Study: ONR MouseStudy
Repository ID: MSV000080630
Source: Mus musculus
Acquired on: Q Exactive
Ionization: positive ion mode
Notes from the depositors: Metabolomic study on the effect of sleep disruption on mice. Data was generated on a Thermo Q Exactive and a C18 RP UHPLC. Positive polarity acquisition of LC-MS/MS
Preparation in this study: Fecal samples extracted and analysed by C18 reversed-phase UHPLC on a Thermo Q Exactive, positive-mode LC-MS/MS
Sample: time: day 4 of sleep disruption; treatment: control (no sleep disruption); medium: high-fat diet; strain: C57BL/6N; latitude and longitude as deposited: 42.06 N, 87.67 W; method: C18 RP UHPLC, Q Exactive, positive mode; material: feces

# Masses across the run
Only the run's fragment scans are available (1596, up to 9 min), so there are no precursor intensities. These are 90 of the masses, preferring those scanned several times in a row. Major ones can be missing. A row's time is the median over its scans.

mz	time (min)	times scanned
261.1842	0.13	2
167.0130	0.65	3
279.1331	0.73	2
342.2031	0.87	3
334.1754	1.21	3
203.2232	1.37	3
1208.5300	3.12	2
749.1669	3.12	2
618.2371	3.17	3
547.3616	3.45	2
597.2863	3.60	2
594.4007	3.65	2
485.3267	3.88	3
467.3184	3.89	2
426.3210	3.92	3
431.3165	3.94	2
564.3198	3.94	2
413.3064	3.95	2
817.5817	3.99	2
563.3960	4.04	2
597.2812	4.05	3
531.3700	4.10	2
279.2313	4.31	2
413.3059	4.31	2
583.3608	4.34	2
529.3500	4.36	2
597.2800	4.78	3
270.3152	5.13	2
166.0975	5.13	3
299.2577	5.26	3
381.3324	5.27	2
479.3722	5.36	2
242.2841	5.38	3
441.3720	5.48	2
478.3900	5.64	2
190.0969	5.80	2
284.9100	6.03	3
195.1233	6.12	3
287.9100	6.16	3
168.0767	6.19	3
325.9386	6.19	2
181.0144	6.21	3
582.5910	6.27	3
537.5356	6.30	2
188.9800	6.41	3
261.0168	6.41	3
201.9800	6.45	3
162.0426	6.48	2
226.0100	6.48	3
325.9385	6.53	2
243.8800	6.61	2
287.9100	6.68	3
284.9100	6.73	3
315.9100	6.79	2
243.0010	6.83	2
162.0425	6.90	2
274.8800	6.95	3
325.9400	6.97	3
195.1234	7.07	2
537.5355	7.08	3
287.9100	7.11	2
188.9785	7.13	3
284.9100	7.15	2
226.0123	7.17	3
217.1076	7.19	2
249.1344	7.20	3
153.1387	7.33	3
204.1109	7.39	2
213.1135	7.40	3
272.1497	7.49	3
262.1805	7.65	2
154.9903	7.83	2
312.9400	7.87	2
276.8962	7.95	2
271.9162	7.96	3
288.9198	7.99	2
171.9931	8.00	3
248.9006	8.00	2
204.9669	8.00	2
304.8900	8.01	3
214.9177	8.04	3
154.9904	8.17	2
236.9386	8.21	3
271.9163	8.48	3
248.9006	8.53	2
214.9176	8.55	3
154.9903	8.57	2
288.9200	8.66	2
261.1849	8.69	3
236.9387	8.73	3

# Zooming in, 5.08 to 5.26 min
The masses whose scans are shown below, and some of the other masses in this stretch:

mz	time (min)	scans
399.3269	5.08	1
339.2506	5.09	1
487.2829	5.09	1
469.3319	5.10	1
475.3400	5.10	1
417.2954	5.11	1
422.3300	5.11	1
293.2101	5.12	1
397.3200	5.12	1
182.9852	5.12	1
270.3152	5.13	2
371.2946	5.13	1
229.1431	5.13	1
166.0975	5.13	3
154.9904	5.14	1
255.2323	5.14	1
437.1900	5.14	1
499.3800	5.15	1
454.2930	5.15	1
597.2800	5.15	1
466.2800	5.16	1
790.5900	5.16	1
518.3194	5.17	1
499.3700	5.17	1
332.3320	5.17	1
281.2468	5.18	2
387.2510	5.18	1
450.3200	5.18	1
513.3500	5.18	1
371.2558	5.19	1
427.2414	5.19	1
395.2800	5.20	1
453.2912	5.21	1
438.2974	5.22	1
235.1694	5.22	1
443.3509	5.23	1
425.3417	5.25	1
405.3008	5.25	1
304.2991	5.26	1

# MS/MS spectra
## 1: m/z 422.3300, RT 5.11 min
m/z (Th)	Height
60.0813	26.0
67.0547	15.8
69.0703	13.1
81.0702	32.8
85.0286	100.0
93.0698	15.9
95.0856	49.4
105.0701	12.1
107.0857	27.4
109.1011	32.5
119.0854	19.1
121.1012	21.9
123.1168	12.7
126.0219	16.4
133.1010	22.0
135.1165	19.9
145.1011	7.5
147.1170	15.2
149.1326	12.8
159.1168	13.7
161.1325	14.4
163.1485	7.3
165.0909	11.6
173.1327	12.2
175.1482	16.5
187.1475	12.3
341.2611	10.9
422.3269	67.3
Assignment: Small ions: 173.1327 C13H17+, 163.1485 C12H19+, 161.1325 C12H17+, 159.1168 C12H15+, 149.1326 C11H17+, 147.1170 C11H15+, 145.1011 C11H13+, 135.1165 C10H15+, 133.1010 C10H13+, 123.1168 C9H15+, 121.1012 C9H13+, 119.0854 C9H11+, 109.1011 C8H13+, 107.0857 C8H11+, 105.0701 C8H9+, 95.0856 C7H11+, 93.0698 C7H9+, 85.0286 C4H5O2+, 81.0702 C6H9+, 69.0703 C5H9+, 67.0547 C5H7+, 60.0813 C3H10N+. Commonly read as 85.0286 (the acylcarnitine marker), though other structures fit. Formula candidates: C22H48NO4S+, score 0.17. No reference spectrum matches.

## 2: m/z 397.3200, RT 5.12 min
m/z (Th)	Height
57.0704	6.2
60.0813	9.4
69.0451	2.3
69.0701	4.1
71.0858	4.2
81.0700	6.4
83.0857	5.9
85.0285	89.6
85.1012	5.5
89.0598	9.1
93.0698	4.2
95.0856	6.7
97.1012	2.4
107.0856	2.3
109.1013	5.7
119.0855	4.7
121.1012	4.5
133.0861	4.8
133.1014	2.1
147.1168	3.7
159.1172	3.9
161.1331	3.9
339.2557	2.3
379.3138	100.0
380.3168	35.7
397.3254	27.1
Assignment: Small ions: 109.1013 C8H13+, 95.0856 C7H11+, 89.0598 C4H9O2+, 85.1012 C6H13+, 85.0285 C4H5O2+, 83.0857 C6H11+, 81.0700 C6H9+, 60.0813 C3H10N+, 57.0704 C4H9+. Commonly read as 85.0285 (the acylcarnitine marker), though other structures fit. Formula: undetermined. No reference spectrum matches.

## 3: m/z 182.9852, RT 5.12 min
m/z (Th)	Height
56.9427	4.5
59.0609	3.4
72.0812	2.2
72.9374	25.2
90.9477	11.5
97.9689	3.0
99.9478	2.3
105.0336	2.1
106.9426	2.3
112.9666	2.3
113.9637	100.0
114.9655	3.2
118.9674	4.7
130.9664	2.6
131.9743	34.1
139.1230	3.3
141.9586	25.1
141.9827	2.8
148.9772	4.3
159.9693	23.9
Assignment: Likely inorganic or metal-containing ion. (p = 0.80)

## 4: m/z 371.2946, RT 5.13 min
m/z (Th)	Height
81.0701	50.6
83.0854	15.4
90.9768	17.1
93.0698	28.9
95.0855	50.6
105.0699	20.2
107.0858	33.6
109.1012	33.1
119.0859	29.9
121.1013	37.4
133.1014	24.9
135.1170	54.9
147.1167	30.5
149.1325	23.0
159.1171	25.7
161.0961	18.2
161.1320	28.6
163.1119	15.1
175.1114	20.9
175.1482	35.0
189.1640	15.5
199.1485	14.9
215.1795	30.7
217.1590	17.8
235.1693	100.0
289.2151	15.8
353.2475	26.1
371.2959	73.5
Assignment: C25H39O2+; most likely C25H42O4 as [M+H-2H2O]+. No structure assigned. (p = 0.82). Class: Steroids and steroid derivatives.
Fragment ions: 81.0701 C6H9+ | 83.0854 C6H11+ | 93.0698 C7H9+ | 95.0855 C7H11+ | 105.0699 C8H9+ | 107.0858 C8H11+ | 109.1012 C8H13+ | 119.0859 C9H11+ | 121.1013 C9H13+ | 133.1014 C10H13+ | 135.1170 C10H15+ | 147.1167 C11H15+ | 149.1325 C11H17+ | 159.1171 C12H15+ | 161.0961 C11H13O+ | 161.1320 C12H17+ | 163.1119 C11H15O+ | 175.1114 C12H15O+ | 175.1482 C13H19+ | 189.1640 C14H21+ | 199.1485 C15H19+ | 215.1795 C16H23+ | 217.1590 C15H21O+ | 235.1693 C15H23O2+ | 289.2151 C19H29O2+ (C6H10 lost) | 371.2959 C25H39O2+ (precursor)
Candidates for C25H42O4 [M+H-2H2O]+, with the chance of each: Homochenodeoxycholic acid, CC(CCCC(=O)O)C1CCC2C3C(O)CC4CC(O)CCC4(C)C3CCC12C: 7% | CC(CC(C)C1CCC2C3C(O)CC4CC(O)CCC4(C)C3CCC12C)C(=O)O: 6% | CC(CCC(=O)O)C1CCCC2C3C(O)CC4CC(O)CCC4(C)C3CCC12C: 5% | none of these: 82%

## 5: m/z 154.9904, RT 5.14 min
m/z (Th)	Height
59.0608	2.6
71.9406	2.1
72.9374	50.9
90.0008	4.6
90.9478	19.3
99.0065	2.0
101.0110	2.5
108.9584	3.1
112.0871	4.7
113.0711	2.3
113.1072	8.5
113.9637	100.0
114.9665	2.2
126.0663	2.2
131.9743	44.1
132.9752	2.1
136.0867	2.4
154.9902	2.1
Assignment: Likely inorganic or metal-containing ion. (p = 0.80)

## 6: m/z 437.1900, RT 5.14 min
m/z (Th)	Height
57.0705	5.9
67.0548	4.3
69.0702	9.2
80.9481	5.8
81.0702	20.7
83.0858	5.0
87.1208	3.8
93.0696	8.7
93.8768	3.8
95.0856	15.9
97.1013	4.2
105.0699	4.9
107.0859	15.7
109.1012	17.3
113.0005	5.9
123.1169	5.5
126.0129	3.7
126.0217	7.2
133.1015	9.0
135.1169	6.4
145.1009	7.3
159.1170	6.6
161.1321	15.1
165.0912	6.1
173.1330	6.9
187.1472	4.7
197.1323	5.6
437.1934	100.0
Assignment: Small ions: 173.1330 C13H17+, 161.1321 C12H17+, 159.1170 C12H15+, 145.1009 C11H13+, 135.1169 C10H15+, 133.1015 C10H13+, 123.1169 C9H15+, 109.1012 C8H13+, 107.0859 C8H11+, 105.0699 C8H9+, 97.1013 C7H13+, 95.0856 C7H11+, 93.0696 C7H9+, 83.0858 C6H11+, 81.0702 C6H9+, 69.0702 C5H9+, 67.0548 C5H7+, 57.0705 C4H9+. Formula candidates: C25H29N2O3S+, score 0.08. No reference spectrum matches.

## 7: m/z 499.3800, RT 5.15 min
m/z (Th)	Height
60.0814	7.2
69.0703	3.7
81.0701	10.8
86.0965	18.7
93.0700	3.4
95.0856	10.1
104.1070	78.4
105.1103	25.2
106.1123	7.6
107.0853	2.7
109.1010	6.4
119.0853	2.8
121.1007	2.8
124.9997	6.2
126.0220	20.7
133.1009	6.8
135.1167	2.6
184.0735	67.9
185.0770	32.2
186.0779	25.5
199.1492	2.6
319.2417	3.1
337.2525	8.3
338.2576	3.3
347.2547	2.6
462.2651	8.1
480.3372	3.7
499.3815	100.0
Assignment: Small ions: 133.1009 C10H13+, 109.1010 C8H13+, 104.1070 C5H14NO+, 95.0856 C7H11+, 86.0965 C5H12N+, 81.0701 C6H9+, 60.0814 C3H10N+. Commonly read as 104.1070 (choline), though other structures fit. Formula: undetermined. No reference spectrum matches.

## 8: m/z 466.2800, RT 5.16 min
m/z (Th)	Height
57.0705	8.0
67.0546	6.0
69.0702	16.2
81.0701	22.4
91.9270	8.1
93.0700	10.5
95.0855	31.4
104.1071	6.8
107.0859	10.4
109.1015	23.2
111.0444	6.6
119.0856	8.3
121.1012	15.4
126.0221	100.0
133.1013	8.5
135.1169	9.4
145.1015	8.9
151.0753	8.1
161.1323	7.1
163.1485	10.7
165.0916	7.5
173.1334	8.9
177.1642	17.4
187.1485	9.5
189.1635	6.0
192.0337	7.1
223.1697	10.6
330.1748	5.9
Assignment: Small ions: 173.1334 C13H17+, 163.1485 C12H19+, 161.1323 C12H17+, 145.1015 C11H13+, 135.1169 C10H15+, 133.1013 C10H13+, 121.1012 C9H13+, 119.0856 C9H11+, 109.1015 C8H13+, 107.0859 C8H11+, 104.1071 C5H14NO+, 95.0855 C7H11+, 93.0700 C7H9+, 81.0701 C6H9+, 69.0702 C5H9+, 67.0546 C5H7+, 57.0705 C4H9+. Formula: undetermined. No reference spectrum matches.

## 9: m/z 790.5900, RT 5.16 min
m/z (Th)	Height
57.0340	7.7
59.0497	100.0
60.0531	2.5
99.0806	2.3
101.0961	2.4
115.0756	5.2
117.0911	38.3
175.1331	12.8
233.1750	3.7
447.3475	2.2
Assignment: [M+NH4]+ of C39H80O14, probably CC(O)COC(C)COC(C)COC(C)COC(C)COC(C)COC(C)COC(C)COC(C)COC(C)COC(C)COC(C)COC(C)CO. (p = 0.77). Class: Organooxygen compounds.
Fragment ions: 57.0340 C3H5O+ | 59.0497 C3H7O+ | 115.0756 C6H11O2+ | 117.0911 C6H13O2+ | 175.1331 C9H19O3+
Candidates for C39H80O14 [M+NH4]+, with the chance of each: CC(O)COC(C)COC(C)COC(C)COC(C)COC(C)COC(C)COC(C)COC(C)COC(C)COC(C)COC(C)COC(C)CO: 77% | none of these: 23%

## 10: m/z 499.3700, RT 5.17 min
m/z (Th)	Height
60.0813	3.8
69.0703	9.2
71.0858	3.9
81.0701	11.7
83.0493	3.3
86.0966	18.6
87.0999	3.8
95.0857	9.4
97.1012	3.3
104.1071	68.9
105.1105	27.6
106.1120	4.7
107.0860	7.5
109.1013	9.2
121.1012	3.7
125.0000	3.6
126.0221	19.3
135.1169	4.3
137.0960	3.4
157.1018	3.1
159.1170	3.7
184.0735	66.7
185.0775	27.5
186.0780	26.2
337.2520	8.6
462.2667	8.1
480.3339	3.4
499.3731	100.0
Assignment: Small ions: 159.1170 C12H15+, 135.1169 C10H15+, 121.1012 C9H13+, 109.1013 C8H13+, 107.0860 C8H11+, 104.1071 C5H14NO+, 95.0857 C7H11+, 86.0966 C5H12N+, 81.0701 C6H9+, 71.0858 C5H11+, 69.0703 C5H9+, 60.0813 C3H10N+. Commonly read as 104.1071 (choline), though other structures fit. Formula: undetermined. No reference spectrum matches.

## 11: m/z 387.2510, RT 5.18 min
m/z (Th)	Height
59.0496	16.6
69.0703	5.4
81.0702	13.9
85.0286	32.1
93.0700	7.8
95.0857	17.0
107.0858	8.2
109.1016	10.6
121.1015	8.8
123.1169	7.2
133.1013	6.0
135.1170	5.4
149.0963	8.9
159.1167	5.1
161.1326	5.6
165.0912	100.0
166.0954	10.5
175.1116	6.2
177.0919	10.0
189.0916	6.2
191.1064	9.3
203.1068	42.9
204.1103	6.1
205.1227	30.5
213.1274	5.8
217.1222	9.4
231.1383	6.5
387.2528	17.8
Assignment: Tentatively 9'-Carboxy-alpha-tocotrienol, CC(=CCCC1(C)CCc2c(C)c(O)c(C)c(C)c2O1)CCC=C(C)C(=O)O or a related isomer (C24H34O4, [M+H]+). (p = 0.51).
Fragment ions: 59.0496 C3H7O+ | 69.0703 C5H9+ | 81.0702 C6H9+ | 85.0286 C4H5O2+ | 93.0700 C7H9+ | 95.0857 C7H11+ | 107.0858 C8H11+ | 109.1016 C8H13+ | 121.1015 C9H13+ | 123.1169 C9H15+ | 133.1013 C10H13+ | 135.1170 C10H15+ | 149.0963 C10H13O+ | 159.1167 C12H15+ | 161.1326 C12H17+ | 165.0912 C10H13O2+ | 175.1116 C12H15O+ | 177.0919 C11H13O2+ | 189.0916 C12H13O2+ | 191.1064 C12H15O2+ | 203.1068 C13H15O2+ | 205.1227 C13H17O2+ | 213.1274 C15H17O+ | 217.1222 C14H17O2+ | 231.1383 C15H19O2+ | 387.2528 C24H35O4+ (precursor)
Candidates for C24H34O4 [M+H]+, with the chance of each: 9'-Carboxy-alpha-tocotrienol, CC(=CCCC1(C)CCc2c(C)c(O)c(C)c(C)c2O1)CCC=C(C)C(=O)O: 35% | CC(C)=CCCC(C)=CCOC(=O)C1(C)CCc2c(C)c(O)c(C)c(C)c2O1: 10% | CC(=CCCC1(C)CCc2cc(O)cc(C)c2O1)CCC=C(C)CCC(=O)O: 7% | none of these: 48%

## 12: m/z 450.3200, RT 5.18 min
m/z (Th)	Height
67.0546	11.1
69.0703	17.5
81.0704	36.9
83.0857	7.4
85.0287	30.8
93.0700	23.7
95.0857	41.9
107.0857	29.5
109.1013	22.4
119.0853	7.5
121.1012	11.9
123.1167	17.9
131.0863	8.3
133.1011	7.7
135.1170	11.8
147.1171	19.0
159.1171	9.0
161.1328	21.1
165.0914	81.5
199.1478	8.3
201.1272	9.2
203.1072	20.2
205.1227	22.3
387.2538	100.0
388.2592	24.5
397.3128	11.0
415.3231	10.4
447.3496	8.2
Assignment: Composition C26H44NO5+; not identified further. (p = 0.98).
Fragment ions: 67.0546 C5H7+ | 69.0703 C5H9+ | 81.0704 C6H9+ | 83.0857 C6H11+ | 85.0287 C4H5O2+ | 93.0700 C7H9+ | 95.0857 C7H11+ | 107.0857 C8H11+ | 109.1013 C8H13+ | 119.0853 C9H11+ | 121.1012 C9H13+ | 123.1167 C9H15+ | 131.0863 C10H11+ | 133.1011 C10H13+ | 135.1170 C10H15+ | 147.1171 C11H15+ | 159.1171 C12H15+ | 161.1328 C12H17+ | 165.0914 C10H13O2+ | 199.1478 C15H19+ | 201.1272 C14H17O+ | 203.1072 C13H15O2+ | 205.1227 C13H17O2+ | 387.2538 C24H35O4+

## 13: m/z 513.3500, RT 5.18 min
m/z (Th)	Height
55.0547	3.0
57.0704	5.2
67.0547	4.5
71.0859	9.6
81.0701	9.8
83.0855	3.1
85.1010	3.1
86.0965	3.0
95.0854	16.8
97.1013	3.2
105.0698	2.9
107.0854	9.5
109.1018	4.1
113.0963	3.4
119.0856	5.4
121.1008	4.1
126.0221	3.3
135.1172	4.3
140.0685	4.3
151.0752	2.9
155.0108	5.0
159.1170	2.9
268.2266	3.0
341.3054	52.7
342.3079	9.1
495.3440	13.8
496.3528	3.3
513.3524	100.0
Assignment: Small ions: 159.1170 C12H15+, 135.1172 C10H15+, 121.1008 C9H13+, 119.0856 C9H11+, 109.1018 C8H13+, 107.0854 C8H11+, 105.0698 C8H9+, 97.1013 C7H13+, 95.0854 C7H11+, 86.0965 C5H12N+, 85.1010 C6H13+, 83.0855 C6H11+, 81.0701 C6H9+, 71.0859 C5H11+, 67.0547 C5H7+, 57.0704 C4H9+, 55.0547 C4H7+. Formula: undetermined. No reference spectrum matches.

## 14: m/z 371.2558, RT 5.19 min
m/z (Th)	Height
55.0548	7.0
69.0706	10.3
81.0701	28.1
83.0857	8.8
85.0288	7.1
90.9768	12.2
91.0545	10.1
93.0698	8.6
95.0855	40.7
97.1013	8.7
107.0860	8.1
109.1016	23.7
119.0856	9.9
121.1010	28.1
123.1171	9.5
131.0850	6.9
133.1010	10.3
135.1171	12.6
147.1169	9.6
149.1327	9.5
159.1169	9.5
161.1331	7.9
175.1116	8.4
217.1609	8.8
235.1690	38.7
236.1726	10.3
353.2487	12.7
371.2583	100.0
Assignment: [M+H]+ of C24H34O3; best candidate, uncertain: 3-oxochola-4,6-dien-24-oate, CC(CCC(=O)O)C1CCC2C3C=CC4=CC(=O)CCC4(C)C3CCC12C. (p = 0.56). Class: Steroids and steroid derivatives.
Fragment ions: 55.0548 C4H7+ | 69.0706 C5H9+ | 81.0701 C6H9+ | 83.0857 C6H11+ | 85.0288 C4H5O2+ | 91.0545 C7H7+ | 93.0698 C7H9+ | 95.0855 C7H11+ | 97.1013 C7H13+ | 107.0860 C8H11+ | 109.1016 C8H13+ | 119.0856 C9H11+ | 121.1010 C9H13+ | 123.1171 C9H15+ | 131.0850 C10H11+ | 133.1010 C10H13+ | 135.1171 C10H15+ | 147.1169 C11H15+ | 149.1327 C11H17+ | 159.1169 C12H15+ | 161.1331 C12H17+ | 175.1116 C12H15O+ | 235.1690 C15H23O2+ | 353.2487 C24H33O2+ (H2O lost) | 371.2583 C24H35O3+ (precursor)
Candidates for C24H34O3 [M+H]+, with the chance of each: 3-oxochola-4,6-dien-24-oate, CC(CCC(=O)O)C1CCC2C3C=CC4=CC(=O)CCC4(C)C3CCC12C: 56% | CC(CC(=O)O)C1CCC2C3C=CC4=CC(=O)CC(C)C4(C)C3CCC12C: 9% | CC(CCC(=O)O)C1CCC2C3C=CC4=CCCC(=O)C4(C)C3CCC12C: 7% | CC(=O)OCC(C)C1CCC2C3C=CC4=CC(=O)CCC4(C)C3CCC12C: 5% | none of these: 23%

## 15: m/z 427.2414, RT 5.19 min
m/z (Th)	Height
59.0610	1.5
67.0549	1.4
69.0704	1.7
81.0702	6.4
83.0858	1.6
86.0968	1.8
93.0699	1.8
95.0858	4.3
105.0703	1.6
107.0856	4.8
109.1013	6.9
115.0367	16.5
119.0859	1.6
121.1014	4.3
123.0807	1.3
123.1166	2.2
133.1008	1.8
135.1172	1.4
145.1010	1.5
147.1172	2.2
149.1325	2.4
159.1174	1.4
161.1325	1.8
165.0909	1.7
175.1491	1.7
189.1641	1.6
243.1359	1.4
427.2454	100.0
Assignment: Small ions: 161.1325 C12H17+, 159.1174 C12H15+, 149.1325 C11H17+, 147.1172 C11H15+, 145.1010 C11H13+, 135.1172 C10H15+, 133.1008 C10H13+, 123.1166 C9H15+, 121.1014 C9H13+, 119.0859 C9H11+, 109.1013 C8H13+, 107.0856 C8H11+, 105.0703 C8H9+, 95.0858 C7H11+, 93.0699 C7H9+, 86.0968 C5H12N+, 83.0858 C6H11+, 81.0702 C6H9+, 69.0704 C5H9+, 67.0549 C5H7+, 59.0610 C2H7N2+. Formula: undetermined. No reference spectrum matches.

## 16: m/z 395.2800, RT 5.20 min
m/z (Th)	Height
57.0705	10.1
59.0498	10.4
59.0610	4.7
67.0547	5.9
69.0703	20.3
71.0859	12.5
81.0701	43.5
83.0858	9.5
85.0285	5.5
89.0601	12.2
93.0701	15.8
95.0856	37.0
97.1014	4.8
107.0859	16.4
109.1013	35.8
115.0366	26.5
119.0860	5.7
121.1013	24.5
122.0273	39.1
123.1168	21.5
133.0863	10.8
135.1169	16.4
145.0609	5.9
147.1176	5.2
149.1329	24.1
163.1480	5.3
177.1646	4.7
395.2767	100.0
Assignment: Small ions: 163.1480 C12H19+, 149.1329 C11H17+, 147.1176 C11H15+, 135.1169 C10H15+, 123.1168 C9H15+, 121.1013 C9H13+, 119.0860 C9H11+, 109.1013 C8H13+, 107.0859 C8H11+, 97.1014 C7H13+, 95.0856 C7H11+, 93.0701 C7H9+, 89.0601 C4H9O2+, 85.0285 C4H5O2+, 83.0858 C6H11+, 81.0701 C6H9+, 71.0859 C5H11+, 69.0703 C5H9+, 67.0547 C5H7+, 59.0610 C2H7N2+, 59.0498 C3H7O+, 57.0705 C4H9+. Commonly read as 89.0601 (polyethylene glycol unit), though other structures fit. Formula: undetermined. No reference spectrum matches.

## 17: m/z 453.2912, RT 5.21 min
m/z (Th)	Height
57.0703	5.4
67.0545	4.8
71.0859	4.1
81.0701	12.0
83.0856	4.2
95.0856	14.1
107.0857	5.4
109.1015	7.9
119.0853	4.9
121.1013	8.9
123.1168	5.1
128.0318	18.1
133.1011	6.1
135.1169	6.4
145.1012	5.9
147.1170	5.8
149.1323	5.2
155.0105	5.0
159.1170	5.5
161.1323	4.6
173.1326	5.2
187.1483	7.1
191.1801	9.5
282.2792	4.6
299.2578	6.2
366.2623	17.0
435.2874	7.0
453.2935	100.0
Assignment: Small ions: 173.1326 C13H17+, 161.1323 C12H17+, 159.1170 C12H15+, 149.1323 C11H17+, 147.1170 C11H15+, 145.1012 C11H13+, 135.1169 C10H15+, 133.1011 C10H13+, 123.1168 C9H15+, 121.1013 C9H13+, 119.0853 C9H11+, 109.1015 C8H13+, 107.0857 C8H11+, 95.0856 C7H11+, 83.0856 C6H11+, 81.0701 C6H9+, 71.0859 C5H11+, 67.0545 C5H7+, 57.0703 C4H9+. Formula: undetermined. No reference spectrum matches.

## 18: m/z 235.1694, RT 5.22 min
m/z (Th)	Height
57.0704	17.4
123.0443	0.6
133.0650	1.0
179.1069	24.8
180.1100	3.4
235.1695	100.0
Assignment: [M+H]+ of C15H22O2, probably 3,5-Ditert-butyl-4-hydroxybenzaldehyde, CC(C)(C)c1cc(C=O)cc(C(C)(C)C)c1O. (p = 0.88).
Fragment ions: 57.0704 C4H9+ from *C(C)(C)C | 133.0650 C9H9O+ | 179.1069 C11H15O2+ from *c1cc(C=O)cc(C(C)(C)C)c1O | 235.1695 C15H23O2+ (precursor)
Candidates for C15H22O2 [M+H]+, with the chance of each: 3,5-Ditert-butyl-4-hydroxybenzaldehyde, CC(C)(C)c1cc(C=O)cc(C(C)(C)C)c1O: 88% | 3,5-Di-tert-butylsalicylaldehyde, CC(C)(C)c1cc(C=O)c(O)c(C(C)(C)C)c1: 6% | none of these: 6%

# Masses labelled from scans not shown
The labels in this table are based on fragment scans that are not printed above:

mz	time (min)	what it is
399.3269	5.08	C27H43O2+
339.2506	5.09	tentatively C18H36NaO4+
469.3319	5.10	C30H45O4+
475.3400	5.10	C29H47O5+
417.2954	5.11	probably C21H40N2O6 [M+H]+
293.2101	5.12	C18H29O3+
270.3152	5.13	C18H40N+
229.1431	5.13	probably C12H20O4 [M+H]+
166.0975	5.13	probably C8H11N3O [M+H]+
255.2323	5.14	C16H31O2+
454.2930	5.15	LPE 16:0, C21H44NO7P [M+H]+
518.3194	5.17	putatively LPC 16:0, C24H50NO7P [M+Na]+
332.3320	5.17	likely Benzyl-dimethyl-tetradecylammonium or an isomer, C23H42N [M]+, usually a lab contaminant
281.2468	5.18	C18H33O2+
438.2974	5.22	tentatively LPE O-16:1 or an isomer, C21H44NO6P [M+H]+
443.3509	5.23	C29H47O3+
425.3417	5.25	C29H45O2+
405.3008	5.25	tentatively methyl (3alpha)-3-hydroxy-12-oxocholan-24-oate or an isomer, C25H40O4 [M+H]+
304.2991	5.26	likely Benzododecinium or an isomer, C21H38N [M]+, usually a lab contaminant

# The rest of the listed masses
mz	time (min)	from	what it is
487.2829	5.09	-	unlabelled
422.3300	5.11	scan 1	unlabelled
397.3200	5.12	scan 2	unlabelled
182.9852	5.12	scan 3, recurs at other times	probably an inorganic or metal-containing ion (perhaps background, or a peak's tail)
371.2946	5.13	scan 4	probably C25H42O4 [M+H-2H2O]+
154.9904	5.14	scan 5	probably an inorganic or metal-containing ion
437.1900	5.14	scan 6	unlabelled
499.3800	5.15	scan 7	unlabelled
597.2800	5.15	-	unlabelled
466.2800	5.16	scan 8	unlabelled
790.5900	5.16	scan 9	likely CC(O)COC(C)COC(C)COC(C)COC(C)COC(C)COC(C)COC(C)COC(C)COC(C)COC(C)COC(C)COC(C)CO, C39H80O14 [M+NH4]+, usually a lab contaminant
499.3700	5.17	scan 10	unlabelled
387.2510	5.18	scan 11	tentatively 9'-Carboxy-alpha-tocotrienol or an isomer, C24H34O4 [M+H]+
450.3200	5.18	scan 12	C26H44NO5+
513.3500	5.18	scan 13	unlabelled
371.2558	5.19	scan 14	tentatively 3-oxochola-4,6-dien-24-oate, C24H34O3 [M+H]+
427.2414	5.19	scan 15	unlabelled
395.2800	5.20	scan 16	unlabelled
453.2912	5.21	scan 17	unlabelled
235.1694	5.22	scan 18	likely 3,5-Ditert-butyl-4-hydroxybenzaldehyde, C15H22O2 [M+H]+, usually a lab contaminant